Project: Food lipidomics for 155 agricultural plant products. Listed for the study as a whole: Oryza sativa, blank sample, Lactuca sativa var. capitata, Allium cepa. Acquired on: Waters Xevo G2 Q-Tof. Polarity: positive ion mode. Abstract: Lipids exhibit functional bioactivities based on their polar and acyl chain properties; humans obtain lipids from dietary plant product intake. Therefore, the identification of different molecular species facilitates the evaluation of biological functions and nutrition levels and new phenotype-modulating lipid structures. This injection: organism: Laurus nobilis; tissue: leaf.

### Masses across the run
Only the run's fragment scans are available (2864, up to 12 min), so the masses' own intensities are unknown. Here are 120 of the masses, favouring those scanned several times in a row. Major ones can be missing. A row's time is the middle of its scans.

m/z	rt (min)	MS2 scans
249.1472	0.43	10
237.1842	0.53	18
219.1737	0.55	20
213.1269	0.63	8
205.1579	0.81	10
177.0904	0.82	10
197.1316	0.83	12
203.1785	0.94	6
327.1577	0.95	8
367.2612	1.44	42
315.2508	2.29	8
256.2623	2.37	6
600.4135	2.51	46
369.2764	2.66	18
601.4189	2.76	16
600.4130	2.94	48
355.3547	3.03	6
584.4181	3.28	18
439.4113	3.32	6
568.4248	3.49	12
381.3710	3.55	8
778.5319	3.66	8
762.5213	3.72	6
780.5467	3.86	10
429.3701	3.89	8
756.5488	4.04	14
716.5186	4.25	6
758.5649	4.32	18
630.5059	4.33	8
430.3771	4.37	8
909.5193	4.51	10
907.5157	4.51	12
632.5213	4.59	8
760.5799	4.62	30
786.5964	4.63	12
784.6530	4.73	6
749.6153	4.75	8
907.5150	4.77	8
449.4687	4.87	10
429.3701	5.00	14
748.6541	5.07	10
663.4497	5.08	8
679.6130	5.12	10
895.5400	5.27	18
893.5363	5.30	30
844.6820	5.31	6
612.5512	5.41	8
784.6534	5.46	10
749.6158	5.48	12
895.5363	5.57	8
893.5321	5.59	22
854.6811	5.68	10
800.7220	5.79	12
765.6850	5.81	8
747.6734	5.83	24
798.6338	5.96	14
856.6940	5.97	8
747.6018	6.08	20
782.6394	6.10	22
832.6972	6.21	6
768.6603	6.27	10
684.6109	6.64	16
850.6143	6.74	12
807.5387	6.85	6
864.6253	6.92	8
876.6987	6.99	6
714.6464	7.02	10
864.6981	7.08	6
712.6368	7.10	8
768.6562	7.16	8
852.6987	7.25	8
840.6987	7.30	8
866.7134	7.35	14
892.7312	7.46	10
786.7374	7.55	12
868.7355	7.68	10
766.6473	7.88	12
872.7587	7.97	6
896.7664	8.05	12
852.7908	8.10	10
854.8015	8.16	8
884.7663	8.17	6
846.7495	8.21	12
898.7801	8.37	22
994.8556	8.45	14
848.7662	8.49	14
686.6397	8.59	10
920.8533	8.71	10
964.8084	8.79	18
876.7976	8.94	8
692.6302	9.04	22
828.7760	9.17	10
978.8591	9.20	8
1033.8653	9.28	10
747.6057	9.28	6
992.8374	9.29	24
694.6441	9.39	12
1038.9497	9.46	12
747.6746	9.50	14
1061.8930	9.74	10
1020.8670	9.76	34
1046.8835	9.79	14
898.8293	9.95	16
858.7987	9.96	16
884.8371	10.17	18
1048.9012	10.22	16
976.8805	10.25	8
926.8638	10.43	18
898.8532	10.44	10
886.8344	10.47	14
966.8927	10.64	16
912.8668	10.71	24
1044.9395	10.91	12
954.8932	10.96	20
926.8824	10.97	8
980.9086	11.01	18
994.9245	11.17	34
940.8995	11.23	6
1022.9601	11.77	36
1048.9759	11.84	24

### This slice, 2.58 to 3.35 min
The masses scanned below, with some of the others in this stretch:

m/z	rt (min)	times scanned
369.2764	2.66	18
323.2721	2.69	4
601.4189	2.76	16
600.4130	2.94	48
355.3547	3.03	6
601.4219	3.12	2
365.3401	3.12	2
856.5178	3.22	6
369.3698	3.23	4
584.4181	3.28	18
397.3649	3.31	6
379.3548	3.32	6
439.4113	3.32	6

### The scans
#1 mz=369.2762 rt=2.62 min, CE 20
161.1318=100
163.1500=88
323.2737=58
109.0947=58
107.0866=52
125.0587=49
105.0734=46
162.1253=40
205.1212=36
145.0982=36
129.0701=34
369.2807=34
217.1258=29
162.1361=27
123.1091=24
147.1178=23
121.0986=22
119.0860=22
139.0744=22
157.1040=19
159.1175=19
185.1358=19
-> Best ion formula, uncertain: C25H37O2+. Much of the strong signal is not assigned to this ion.

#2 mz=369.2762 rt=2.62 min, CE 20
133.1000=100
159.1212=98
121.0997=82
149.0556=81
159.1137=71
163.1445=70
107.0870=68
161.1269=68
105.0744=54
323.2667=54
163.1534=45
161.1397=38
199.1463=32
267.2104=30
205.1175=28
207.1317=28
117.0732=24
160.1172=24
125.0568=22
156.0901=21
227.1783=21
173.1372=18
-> Best ion formula, uncertain: C25H37O2+. Much of the strong signal is not assigned to this ion.

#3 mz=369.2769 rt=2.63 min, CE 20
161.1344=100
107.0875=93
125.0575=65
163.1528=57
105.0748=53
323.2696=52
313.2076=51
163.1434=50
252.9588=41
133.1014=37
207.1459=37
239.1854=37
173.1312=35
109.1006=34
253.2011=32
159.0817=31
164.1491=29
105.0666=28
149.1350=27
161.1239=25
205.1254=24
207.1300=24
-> Best ion formula, uncertain: C25H37O2+. Much of the strong signal is not assigned to this ion.

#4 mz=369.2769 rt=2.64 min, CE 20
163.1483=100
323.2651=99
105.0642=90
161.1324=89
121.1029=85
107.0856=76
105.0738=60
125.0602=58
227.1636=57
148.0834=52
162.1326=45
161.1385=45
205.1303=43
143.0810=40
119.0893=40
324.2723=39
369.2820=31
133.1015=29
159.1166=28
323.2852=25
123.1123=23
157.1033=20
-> Best ion formula, uncertain: C25H37O2+. Much of the strong signal is not assigned to this ion.

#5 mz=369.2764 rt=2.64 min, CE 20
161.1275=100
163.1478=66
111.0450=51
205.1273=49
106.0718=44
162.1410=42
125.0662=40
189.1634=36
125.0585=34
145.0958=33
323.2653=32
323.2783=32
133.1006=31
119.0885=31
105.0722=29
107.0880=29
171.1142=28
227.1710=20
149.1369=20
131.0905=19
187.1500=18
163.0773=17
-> Ion formula C25H37O2+; adduct and structure open. Much of the strong signal is not assigned to this ion.

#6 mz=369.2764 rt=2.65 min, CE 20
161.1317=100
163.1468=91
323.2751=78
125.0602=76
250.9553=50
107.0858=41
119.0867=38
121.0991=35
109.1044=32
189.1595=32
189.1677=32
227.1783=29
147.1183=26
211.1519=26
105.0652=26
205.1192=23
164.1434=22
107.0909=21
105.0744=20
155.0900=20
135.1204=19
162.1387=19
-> Best ion formula, uncertain: C25H37O2+.

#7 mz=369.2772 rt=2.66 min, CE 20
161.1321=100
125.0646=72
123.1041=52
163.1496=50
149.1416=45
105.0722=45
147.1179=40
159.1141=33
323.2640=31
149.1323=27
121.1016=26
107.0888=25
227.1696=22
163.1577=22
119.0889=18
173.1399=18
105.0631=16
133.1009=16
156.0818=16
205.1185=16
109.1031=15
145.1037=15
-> Best ion formula, uncertain: C25H37O2+. Much of the strong signal is not assigned to this ion.

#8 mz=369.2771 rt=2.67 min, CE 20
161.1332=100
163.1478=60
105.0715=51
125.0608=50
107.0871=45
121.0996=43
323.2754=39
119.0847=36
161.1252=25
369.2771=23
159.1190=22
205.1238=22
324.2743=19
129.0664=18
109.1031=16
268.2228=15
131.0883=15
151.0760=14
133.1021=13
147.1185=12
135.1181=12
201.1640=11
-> Best ion formula, uncertain: C25H37O2+. This scan alone may not settle the call. Confidence 0.84.

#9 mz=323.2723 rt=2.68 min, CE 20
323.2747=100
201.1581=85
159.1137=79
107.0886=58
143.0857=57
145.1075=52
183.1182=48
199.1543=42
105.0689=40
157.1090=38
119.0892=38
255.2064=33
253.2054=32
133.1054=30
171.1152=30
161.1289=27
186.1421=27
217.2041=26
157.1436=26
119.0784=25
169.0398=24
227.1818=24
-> Best ion formula, uncertain: C24H35+. Possibly formed in the source. Much of the strong signal is not assigned to this ion.

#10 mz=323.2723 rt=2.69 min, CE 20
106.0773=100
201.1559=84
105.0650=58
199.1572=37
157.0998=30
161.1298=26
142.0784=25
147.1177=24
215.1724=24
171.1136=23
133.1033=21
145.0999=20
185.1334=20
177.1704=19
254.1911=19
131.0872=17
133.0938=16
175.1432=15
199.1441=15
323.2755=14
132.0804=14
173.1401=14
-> Best ion formula, uncertain: C24H35+. Possibly formed in the source. Much of the strong signal is not assigned to this ion.

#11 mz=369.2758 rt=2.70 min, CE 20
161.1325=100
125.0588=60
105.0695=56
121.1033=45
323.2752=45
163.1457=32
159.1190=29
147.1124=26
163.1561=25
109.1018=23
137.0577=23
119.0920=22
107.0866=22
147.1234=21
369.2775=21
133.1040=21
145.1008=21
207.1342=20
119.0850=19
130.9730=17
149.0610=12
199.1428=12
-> Best ion formula, uncertain: C25H37O2+. This scan alone may not settle the call. Confidence 0.84.
Structure candidates for C25H36O2 [M+H]+, most likely first: Variecolin, C=C(C)C1CCC2(C)CCC3(C)CC4C(C)CC(=O)C4C(C=O)=CCC3C12, p=0.18; Emericolin D, C=C(C)C1CCC2(C)CCC3(C)CC4C(C)C=CC4C(C(=O)O)=CCC3C12, p=0.06; C=C1CCCC2C1(C)CCC(C)C2(C)CCC1=CCC(c2ccoc2)OC1, p=0.04; something else, p=0.72

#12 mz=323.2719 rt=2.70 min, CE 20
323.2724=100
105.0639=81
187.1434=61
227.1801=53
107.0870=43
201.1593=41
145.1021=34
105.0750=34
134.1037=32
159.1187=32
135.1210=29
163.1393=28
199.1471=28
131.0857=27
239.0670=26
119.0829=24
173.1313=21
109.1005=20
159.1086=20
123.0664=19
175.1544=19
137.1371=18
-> Best ion formula, uncertain: C24H35+. Possibly formed in the source. Much of the strong signal is not assigned to this ion.

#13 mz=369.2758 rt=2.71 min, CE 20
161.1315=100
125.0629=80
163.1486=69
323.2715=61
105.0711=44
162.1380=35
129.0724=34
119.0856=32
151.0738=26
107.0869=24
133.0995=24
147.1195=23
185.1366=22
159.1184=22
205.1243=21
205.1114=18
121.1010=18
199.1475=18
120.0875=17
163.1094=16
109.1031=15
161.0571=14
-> Best ion formula, uncertain: C25H37O2+. This scan alone may not settle the call.

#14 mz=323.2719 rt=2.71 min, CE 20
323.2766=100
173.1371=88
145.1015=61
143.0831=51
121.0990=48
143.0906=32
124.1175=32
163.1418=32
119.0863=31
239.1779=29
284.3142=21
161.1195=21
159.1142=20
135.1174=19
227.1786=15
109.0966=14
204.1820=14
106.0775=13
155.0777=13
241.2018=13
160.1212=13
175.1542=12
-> Small ions: 145.1015 C11H13+, 119.0863 C9H11+.

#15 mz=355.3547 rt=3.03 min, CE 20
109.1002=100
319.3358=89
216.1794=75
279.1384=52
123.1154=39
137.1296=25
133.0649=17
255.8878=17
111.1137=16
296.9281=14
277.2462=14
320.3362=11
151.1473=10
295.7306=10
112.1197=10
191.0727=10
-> Best ion formula, uncertain: C23H47O2+.

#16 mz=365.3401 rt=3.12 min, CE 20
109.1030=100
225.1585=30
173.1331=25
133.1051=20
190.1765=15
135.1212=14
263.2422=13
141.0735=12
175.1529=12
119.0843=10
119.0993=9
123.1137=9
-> Best ion formula, uncertain: C24H45O2+. Much of the strong signal is not assigned to this ion.

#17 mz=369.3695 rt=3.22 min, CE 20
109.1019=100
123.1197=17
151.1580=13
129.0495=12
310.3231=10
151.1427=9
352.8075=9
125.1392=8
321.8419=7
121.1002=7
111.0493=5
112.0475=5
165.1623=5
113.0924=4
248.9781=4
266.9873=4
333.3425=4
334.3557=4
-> Best ion formula, uncertain: C24H49O2+. Confidence 0.68.

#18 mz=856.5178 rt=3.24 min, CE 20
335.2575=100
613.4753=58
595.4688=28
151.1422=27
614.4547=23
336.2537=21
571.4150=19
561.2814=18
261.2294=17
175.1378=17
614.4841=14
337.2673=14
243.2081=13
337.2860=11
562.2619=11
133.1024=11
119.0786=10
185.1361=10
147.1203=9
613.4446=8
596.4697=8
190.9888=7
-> Formula only (level 4): ion C45H78NO12S+; adduct uncertain.

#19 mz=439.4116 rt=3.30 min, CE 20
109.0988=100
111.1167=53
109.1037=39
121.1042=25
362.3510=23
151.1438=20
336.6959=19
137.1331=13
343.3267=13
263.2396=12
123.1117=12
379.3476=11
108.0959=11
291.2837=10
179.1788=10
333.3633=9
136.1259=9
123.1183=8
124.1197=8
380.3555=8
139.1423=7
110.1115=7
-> Small ions: 137.1331 C10H17+, 111.1167 C8H15+.

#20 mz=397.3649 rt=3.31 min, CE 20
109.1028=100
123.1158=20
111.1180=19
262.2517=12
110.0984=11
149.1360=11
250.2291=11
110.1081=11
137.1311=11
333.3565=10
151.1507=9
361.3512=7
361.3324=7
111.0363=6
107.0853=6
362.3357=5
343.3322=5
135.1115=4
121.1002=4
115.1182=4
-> Best ion formula, uncertain: C25H49O3+. Much of the strong signal is not assigned to this ion.

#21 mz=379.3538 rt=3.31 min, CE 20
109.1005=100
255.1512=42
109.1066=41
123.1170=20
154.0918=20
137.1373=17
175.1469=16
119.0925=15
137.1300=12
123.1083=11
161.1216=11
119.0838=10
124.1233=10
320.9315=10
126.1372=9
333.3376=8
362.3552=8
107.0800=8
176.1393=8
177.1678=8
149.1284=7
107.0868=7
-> Best ion formula, uncertain: C25H47O2+. This ion alone may not settle the call. Much of the strong signal is not assigned to this ion.

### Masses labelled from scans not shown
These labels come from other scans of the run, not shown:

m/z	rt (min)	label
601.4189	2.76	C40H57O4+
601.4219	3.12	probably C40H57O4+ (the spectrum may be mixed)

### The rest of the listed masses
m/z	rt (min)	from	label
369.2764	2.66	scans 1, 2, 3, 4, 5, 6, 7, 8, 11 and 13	tentatively C25H37O2+ (the spectrum may be mixed)
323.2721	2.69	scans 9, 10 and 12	tentatively C24H35+ (the spectrum may be mixed)
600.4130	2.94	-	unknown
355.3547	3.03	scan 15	tentatively C23H47O2+
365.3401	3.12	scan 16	tentatively C24H45O2+ (the spectrum may be mixed)
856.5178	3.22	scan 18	C45H78NO12S+
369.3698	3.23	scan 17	tentatively C24H49O2+
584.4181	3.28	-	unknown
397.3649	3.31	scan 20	tentatively C25H49O3+ (the spectrum may be mixed)
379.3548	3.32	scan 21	tentatively C25H47O2+ (the spectrum may be mixed)
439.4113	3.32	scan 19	unknown